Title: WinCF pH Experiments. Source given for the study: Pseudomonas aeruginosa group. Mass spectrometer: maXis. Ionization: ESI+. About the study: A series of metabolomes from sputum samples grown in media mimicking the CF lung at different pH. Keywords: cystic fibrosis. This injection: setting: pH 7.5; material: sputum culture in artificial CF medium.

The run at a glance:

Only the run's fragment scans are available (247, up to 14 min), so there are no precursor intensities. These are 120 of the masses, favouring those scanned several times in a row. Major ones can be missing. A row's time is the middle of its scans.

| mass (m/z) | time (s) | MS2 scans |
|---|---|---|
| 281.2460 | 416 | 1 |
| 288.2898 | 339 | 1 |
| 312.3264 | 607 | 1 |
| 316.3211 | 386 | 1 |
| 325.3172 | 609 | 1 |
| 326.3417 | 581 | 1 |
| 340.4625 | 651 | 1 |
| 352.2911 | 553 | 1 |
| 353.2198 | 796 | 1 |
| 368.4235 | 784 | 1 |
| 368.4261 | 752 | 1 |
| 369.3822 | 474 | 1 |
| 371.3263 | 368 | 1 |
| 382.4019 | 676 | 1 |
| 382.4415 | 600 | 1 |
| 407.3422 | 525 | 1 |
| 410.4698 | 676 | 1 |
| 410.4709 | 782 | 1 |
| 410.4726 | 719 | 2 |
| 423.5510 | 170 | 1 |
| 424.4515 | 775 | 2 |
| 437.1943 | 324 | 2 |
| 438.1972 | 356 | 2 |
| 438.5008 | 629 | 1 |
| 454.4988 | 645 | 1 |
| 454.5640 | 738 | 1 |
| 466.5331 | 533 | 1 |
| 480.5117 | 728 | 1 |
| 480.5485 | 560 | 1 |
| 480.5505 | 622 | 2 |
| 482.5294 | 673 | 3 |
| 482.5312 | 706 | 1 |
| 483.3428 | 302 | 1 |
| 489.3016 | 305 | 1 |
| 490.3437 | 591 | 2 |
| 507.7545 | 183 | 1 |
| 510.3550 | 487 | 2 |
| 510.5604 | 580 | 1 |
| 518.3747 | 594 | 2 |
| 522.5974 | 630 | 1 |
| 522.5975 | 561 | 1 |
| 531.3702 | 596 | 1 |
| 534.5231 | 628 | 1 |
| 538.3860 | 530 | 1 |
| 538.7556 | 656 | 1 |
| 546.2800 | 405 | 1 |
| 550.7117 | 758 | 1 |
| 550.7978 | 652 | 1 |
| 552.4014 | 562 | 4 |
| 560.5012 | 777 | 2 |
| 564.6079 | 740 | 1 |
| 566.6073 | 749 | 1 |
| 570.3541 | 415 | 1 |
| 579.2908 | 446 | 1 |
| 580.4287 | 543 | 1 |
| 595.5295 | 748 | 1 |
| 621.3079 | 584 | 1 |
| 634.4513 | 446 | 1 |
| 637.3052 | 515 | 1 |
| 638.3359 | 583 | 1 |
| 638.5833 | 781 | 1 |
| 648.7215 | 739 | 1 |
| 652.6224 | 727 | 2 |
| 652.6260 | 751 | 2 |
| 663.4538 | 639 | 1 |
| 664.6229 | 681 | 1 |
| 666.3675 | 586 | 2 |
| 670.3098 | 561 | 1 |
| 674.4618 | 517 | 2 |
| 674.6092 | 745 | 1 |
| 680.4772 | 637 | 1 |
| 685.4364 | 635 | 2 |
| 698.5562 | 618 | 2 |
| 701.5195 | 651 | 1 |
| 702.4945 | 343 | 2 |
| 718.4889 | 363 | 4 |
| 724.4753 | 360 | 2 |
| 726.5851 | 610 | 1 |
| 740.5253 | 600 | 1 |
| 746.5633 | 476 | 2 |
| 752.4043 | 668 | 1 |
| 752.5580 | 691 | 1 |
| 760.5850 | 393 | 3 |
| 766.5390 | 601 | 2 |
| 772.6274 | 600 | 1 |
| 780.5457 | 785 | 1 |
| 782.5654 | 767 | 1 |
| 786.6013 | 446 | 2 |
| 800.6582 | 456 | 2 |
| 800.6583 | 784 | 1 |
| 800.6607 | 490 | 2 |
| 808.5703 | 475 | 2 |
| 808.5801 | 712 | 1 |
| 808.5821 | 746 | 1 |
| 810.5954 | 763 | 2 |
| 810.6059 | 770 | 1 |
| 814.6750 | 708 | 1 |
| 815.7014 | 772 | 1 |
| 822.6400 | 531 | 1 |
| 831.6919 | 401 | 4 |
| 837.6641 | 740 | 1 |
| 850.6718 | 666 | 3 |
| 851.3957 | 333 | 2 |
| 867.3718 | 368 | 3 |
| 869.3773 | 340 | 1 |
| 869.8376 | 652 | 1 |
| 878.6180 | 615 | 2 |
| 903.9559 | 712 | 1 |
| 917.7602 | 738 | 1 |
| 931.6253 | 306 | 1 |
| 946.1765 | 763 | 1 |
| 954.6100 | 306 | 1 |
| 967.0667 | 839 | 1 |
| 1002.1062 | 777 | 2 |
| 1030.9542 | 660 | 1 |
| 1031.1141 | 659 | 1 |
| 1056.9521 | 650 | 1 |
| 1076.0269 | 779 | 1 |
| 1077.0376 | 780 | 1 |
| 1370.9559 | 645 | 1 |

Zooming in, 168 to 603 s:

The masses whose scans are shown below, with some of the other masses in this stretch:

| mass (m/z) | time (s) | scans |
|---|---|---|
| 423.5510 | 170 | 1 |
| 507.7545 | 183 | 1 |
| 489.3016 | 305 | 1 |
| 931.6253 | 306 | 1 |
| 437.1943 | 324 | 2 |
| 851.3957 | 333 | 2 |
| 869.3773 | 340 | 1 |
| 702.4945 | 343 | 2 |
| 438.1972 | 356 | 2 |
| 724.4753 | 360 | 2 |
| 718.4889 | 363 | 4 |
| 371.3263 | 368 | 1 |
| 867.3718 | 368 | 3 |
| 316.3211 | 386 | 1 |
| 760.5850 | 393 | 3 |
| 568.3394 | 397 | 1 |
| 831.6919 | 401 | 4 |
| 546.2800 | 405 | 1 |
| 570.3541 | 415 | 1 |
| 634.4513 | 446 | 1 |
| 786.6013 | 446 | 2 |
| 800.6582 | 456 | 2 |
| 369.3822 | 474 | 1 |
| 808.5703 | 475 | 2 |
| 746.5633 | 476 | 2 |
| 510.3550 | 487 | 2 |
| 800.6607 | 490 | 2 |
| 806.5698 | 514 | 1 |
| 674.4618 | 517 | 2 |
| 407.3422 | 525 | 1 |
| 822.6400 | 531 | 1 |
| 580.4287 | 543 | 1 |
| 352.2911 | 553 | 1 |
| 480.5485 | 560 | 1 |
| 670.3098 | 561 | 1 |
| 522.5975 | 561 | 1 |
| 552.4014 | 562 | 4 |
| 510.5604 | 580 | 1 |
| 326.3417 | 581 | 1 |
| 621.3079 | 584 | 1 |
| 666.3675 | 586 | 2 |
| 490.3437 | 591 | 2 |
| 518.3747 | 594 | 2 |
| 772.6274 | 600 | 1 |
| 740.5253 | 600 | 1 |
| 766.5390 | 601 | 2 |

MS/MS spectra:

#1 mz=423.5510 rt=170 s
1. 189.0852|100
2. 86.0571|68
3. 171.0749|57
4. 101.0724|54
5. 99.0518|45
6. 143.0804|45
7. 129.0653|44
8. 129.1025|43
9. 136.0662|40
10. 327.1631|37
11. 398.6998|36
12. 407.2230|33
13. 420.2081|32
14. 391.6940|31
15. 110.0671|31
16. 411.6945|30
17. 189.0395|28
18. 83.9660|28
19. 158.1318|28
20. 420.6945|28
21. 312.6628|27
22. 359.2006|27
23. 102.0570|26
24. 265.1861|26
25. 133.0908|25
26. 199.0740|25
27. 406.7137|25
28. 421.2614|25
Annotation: Small ions: 129.1025 C6H13N2O+, 129.0653 C5H9N2O2+. Formula: undetermined. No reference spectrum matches.

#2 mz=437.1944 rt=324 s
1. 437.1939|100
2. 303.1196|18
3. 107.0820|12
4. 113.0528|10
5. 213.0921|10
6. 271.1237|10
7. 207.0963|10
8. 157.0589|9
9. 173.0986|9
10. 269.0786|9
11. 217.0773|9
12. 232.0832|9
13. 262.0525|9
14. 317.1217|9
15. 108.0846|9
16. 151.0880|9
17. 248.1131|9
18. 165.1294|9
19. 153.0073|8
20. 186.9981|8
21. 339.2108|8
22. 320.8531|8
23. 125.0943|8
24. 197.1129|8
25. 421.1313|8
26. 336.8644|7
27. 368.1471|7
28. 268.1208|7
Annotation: Best ion formula, uncertain: C24H30NaO6+. This scan alone may not settle the call.

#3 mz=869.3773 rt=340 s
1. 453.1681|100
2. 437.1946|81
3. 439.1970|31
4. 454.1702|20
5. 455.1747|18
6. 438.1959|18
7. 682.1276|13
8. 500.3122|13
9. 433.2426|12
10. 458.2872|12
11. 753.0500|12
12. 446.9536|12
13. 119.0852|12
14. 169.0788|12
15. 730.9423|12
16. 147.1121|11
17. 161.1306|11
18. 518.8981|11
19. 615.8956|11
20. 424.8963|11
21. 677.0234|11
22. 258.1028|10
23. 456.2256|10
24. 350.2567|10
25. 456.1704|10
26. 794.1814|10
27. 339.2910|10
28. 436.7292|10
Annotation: Small ions: 147.1121 C6H15N2O2+, 119.0852 C9H11+. Formula: undetermined. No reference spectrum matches.

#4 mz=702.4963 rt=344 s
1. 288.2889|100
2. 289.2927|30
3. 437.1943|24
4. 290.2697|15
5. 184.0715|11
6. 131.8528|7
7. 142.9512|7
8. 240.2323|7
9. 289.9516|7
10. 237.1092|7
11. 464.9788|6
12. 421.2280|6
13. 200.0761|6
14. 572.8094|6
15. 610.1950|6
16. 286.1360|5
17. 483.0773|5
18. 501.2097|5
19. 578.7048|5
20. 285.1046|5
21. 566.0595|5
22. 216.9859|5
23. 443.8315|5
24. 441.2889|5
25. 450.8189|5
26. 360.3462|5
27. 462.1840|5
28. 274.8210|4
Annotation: Best ion formula, uncertain: C41H68NO8+. This scan alone may not settle the call. Estimated probability 0.63.
Peak formulas, by exact mass:
- 200.0761 C5H14NO7+
- 240.2323 C15H30NO+
- 288.2889 C17H38NO2+
- 290.2697 C16H36NO3+
- 360.3462 C21H46NO3+

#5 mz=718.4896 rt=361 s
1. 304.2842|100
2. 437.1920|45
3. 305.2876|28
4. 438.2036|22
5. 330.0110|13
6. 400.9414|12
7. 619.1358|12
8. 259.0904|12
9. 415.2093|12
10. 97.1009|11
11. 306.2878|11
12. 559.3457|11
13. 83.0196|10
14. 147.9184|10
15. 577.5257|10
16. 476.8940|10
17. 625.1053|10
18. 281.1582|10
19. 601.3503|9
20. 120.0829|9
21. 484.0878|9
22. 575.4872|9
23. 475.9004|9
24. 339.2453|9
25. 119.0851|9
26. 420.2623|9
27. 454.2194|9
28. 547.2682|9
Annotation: Small ions: 119.0851 C9H11+, 97.1009 C7H13+. Formula: undetermined. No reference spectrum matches.

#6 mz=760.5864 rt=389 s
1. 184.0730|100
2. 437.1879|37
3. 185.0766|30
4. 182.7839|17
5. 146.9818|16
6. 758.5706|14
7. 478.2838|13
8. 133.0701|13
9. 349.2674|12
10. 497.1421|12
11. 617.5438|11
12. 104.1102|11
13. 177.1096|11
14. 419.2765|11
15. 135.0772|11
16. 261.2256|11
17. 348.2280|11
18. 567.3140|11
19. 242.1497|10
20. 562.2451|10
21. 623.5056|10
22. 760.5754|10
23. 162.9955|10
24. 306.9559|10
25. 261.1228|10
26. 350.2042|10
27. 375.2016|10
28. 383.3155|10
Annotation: Likely the lipid PC 34:1 (C42H82NO8P, [M+H]+).

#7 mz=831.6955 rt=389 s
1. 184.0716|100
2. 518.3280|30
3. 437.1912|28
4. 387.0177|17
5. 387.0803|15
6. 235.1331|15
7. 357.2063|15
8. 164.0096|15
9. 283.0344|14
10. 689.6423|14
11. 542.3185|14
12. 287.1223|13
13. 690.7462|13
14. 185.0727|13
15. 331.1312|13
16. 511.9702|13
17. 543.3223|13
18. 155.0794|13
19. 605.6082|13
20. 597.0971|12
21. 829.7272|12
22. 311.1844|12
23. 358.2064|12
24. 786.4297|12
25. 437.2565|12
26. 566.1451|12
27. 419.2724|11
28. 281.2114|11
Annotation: Tentatively the lipid SM 42:1;O3 (C47H95N2O7P, [M+H]+).

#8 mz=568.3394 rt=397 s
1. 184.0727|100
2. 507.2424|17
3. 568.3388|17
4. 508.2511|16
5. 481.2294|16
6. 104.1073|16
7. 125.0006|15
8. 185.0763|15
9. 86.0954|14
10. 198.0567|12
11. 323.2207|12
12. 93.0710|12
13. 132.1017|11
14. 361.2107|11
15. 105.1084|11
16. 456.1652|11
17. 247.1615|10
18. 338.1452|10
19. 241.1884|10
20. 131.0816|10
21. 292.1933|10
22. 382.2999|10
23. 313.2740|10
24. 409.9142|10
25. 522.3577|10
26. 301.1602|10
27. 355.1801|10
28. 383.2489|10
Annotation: [M+H]+ of LPC 22:6, C30H50NO7P (rule-based lipid annotation). The chain is known only by its carbons and double bonds.
Peak formulas, by exact mass:
- 86.0954 C5H12N+
- 104.1073 C5H14NO+
- 125.0006 C2H6O4P+
- 132.1017 C6H14NO2+
- 184.0727 C5H15NO4P+
- 301.1602 C22H21O+
- 313.2740 C19H37O3+
- 323.2207 C19H31O4+
- 568.3388 precursor

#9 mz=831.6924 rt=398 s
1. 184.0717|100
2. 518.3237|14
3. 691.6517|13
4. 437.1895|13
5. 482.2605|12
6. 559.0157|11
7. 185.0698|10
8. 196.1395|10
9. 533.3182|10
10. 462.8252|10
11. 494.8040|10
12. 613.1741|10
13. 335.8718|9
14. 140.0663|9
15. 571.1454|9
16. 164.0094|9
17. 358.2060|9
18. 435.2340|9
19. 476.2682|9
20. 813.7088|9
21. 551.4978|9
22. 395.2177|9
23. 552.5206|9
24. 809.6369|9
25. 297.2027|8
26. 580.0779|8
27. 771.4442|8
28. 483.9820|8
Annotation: Best ion formula, uncertain: C47H96N2O7P+. This scan alone may not settle the call. Estimated probability 0.72.
Peak formulas, by exact mass:
- 164.0094 C4H7NO4P+
- 185.0698 C11H9N2O+

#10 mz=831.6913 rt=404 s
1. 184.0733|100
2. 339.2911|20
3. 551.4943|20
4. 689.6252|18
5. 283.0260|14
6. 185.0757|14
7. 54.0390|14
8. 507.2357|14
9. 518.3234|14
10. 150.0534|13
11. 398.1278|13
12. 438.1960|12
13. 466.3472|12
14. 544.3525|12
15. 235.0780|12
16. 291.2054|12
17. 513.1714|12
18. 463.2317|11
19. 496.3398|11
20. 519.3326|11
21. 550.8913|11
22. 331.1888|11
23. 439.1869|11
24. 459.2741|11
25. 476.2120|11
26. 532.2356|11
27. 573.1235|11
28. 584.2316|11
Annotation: Best ion formula, uncertain: C47H96N2O7P+. This scan alone may not settle the call.

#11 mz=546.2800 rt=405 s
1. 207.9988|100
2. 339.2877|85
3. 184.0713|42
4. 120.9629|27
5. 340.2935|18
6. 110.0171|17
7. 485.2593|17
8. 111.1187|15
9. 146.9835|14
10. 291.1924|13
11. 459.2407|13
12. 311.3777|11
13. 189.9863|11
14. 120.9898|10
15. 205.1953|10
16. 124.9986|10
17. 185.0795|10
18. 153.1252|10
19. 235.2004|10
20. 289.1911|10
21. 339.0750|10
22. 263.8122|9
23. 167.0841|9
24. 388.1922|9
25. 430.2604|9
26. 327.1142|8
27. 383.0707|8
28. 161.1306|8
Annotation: Tentatively the lipid LPS 18:1 (C24H46NO9P, [M+Na]+). Estimated probability 0.57.
Peak formulas, by exact mass:
- 120.9898 C4H2NaO3+
- 146.9835 C4H4O4P+
- 153.1252 C8H18NaO+
- 167.0841 C6H16O3P+
- 185.0795 C9H13O4+
- 189.9863 C3H6NNaO5P+
- 205.1953 C15H25+
- 207.9988 C3H8NNaO6P+
- 291.1924 C16H28NaO3+

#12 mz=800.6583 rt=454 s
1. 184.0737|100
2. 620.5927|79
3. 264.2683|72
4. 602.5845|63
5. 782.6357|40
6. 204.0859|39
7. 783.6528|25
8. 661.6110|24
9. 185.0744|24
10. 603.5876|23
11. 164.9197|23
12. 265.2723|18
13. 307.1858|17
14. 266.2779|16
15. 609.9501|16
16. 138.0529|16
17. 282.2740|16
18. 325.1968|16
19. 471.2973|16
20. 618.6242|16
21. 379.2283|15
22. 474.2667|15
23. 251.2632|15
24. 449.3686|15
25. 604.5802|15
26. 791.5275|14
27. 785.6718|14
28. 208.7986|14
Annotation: Precursor loses C6H12O6 to 620.5927. Formula: undetermined. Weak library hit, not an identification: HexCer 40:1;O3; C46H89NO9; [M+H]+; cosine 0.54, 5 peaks.

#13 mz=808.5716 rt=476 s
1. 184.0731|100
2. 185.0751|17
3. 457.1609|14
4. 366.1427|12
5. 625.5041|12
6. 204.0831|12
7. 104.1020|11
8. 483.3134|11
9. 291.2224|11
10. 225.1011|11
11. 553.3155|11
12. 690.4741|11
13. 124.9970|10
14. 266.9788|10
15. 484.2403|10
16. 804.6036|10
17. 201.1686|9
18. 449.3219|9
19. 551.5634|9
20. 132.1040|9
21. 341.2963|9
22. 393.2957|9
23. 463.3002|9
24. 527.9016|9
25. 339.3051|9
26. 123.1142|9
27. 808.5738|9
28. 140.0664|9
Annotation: Ion C42H83NO11P+, likely [M+H]+ of C42H82NO11P; structure open. Estimated probability 0.78.
Peak formulas, by exact mass:
- 184.0731 C5H15NO4P+
- 339.3051 C25H39+
- 553.3155 C26H50O10P+
- 625.5041 C37H69O7+
- 808.5738 precursor
Ranked candidates for C42H82NO11P [M+H]+:
- CCCCCCCCCCCCCCCC(=O)OCC(COP(=O)([O-])OCC[N+](C)(C)C)OC(=O)CCCCCCCC1OOC(CCCCCCCC)O1 0.38
- something else 0.62

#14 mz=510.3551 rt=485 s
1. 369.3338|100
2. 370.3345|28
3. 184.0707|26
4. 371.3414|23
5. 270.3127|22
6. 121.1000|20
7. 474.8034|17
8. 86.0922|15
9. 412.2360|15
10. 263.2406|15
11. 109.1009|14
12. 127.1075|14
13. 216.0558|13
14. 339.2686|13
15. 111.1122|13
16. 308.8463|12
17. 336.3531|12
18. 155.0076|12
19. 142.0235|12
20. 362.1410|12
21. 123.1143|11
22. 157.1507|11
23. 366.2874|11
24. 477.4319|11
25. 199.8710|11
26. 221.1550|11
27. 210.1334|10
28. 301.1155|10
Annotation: Best ion formula, uncertain: C25H53NO7P+.

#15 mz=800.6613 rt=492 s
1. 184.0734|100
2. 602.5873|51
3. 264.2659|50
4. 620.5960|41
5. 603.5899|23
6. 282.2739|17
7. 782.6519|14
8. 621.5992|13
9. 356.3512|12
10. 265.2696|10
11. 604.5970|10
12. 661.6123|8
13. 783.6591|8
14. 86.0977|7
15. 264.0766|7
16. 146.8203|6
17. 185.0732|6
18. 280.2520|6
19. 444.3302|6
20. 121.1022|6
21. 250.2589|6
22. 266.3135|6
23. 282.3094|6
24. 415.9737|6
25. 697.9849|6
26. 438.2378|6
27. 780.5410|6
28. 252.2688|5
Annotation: Precursor loses H2O to 782.6519, C6H12O6 to 620.5960. Formula: undetermined. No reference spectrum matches.

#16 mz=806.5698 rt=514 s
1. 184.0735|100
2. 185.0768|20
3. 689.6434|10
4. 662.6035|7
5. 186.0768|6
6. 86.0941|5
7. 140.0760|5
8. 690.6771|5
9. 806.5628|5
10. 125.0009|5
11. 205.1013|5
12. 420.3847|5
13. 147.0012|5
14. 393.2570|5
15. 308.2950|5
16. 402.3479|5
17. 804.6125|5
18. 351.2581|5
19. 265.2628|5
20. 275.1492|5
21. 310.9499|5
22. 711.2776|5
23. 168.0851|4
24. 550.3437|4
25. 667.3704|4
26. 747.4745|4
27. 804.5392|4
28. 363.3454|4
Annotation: phosphatidylcholine; PC 38:6; C46H80NO8P; [M+H]+. Sum composition; the individual chains are not resolved.
Peak formulas, by exact mass:
- 184.0735 C5H15NO4P+
- 205.1013 C16H13+
- 308.2950 C20H38NO+
- 420.3847 C27H50NO2+
- 806.5628 precursor

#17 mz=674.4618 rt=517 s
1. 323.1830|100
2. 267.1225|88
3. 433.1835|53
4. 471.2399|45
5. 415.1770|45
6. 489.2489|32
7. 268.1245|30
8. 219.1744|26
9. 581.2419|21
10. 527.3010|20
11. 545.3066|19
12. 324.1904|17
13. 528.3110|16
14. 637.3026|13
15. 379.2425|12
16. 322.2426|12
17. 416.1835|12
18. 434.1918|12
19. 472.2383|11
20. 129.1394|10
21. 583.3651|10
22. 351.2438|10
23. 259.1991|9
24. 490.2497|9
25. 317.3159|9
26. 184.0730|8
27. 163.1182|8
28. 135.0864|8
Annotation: Ion C39H64NO8+, likely [M+NH4]+ of C39H60O8; structure open. Estimated probability 0.75.
Peak formulas, by exact mass:
- 219.1744 C15H23O+
- 267.1225 C14H19O5+
- 323.1830 C18H27O5+
- 416.1835 C23H28O7+•
- 433.1835 C23H29O8+
- 434.1918 C23H30O8+•
- 489.2489 C27H37O8+
- 528.3110 C31H44O7+•
- 545.3066 C31H45O8+
Ranked candidates for C39H60O8 [M+NH4]+:
- CC(C)(C)c1cc(CCC(=O)OCC(CO)(CO)COC(=O)CCc2cc(C(C)(C)C)c(O)c(C(C)(C)C)c2)cc(C(C)(C)C)c1O 0.44
- something else 0.56

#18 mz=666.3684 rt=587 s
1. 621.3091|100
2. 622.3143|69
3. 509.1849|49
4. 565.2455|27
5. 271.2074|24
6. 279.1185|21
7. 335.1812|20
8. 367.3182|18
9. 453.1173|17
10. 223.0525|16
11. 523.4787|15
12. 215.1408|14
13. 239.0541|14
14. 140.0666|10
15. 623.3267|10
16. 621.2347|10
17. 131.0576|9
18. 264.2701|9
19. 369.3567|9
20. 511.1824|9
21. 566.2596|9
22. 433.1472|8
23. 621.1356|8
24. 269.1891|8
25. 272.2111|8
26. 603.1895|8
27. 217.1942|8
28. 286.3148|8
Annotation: Precursor loses C2H7N to 621.3091. Formula: undetermined. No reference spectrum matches.

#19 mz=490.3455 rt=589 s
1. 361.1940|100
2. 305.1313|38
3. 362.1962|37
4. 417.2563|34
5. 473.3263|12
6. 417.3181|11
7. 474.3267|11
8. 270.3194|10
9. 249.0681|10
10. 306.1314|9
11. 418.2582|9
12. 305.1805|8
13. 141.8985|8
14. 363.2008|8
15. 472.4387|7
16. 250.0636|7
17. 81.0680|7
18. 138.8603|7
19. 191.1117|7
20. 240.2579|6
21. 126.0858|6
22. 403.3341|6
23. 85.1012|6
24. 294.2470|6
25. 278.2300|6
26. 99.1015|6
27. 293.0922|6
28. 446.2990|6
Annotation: Small ions: 85.1012 C6H13+. Formula: undetermined. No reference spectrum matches.

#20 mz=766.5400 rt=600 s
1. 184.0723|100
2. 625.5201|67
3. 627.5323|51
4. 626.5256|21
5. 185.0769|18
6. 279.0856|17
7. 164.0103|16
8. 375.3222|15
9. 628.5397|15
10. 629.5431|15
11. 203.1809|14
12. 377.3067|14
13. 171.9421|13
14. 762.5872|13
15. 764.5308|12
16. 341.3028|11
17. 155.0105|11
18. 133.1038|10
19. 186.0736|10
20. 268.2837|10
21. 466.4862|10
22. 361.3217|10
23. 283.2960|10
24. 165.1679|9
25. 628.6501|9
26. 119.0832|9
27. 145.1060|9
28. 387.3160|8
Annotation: Best ion formula, uncertain: C43H77NO8P+. Estimated probability 0.89.
Peak formulas, by exact mass:
- 155.0105 C3H8O5P+
- 164.0103 C4H7NO4P+
- 184.0723 C5H15NO4P+
- 341.3028 C21H41O3+
- 625.5201 C41H69O4+
- 627.5323 C41H71O4+

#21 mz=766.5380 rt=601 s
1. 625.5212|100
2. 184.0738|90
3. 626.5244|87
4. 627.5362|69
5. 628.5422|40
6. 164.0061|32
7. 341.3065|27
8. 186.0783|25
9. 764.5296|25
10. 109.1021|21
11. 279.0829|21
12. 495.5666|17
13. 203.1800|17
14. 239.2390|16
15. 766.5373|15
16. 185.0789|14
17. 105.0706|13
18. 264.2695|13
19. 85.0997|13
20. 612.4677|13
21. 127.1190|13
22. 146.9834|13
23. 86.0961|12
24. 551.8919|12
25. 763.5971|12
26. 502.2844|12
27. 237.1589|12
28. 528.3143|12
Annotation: Ion formula C43H77NO8P+; adduct and structure open. Estimated probability 0.98.
Peak formulas, by exact mass:
- 86.0961 C5H12N+
- 105.0706 C8H9+
- 109.1021 C8H13+
- 146.9834 C4H4O4P+
- 184.0738 C5H15NO4P+
- 203.1800 C15H23+
- 264.2695 C18H34N+
- 341.3065 C21H41O3+
- 625.5212 C41H69O4+
- 626.5244 C37H73NO4P+
- 627.5362 C41H71O4+
- 766.5373 precursor

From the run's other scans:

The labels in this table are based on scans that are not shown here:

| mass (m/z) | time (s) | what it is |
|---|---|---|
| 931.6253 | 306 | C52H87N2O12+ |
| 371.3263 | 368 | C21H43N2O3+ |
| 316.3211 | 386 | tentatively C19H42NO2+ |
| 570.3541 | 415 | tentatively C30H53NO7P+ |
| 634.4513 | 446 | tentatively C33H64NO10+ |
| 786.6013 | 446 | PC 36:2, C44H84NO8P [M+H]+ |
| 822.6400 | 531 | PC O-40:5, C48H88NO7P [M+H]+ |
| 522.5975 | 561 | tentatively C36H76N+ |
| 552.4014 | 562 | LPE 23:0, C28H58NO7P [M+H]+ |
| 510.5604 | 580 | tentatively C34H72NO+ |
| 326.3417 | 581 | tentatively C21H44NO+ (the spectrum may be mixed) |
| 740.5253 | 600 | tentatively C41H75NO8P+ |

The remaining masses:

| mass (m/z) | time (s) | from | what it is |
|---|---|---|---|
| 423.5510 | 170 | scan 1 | unknown |
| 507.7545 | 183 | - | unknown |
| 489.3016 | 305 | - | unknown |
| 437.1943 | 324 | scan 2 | tentatively C24H30NaO6+ |
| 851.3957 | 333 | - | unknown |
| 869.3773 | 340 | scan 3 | unknown |
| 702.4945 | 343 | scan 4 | tentatively C41H68NO8+ |
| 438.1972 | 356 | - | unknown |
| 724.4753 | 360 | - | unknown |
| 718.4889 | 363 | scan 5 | unknown |
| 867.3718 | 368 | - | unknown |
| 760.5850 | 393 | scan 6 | likely PC 34:1, C42H82NO8P [M+H]+ |
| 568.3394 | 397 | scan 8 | LPC 22:6, C30H50NO7P [M+H]+ |
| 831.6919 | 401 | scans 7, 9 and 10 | tentatively SM 42:1;O3, C47H95N2O7P [M+H]+ |
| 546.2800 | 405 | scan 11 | tentatively LPS 18:1, C24H46NO9P [M+Na]+ |
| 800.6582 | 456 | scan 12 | unknown |
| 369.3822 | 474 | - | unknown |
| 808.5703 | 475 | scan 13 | probably C42H82NO11P [M+H]+ |
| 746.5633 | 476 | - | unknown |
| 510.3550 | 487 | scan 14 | tentatively C25H53NO7P+ |
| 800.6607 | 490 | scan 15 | unknown |
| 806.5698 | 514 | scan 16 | PC 38:6, C46H80NO8P [M+H]+ |
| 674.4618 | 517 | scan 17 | probably C39H60O8 [M+NH4]+ |
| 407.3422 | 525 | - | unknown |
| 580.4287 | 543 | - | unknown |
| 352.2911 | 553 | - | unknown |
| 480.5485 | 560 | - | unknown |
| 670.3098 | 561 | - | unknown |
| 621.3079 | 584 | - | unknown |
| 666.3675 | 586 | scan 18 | unknown |
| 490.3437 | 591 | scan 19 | unknown |
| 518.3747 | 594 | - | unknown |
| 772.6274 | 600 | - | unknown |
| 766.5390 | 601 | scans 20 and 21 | tentatively C43H77NO8P+ |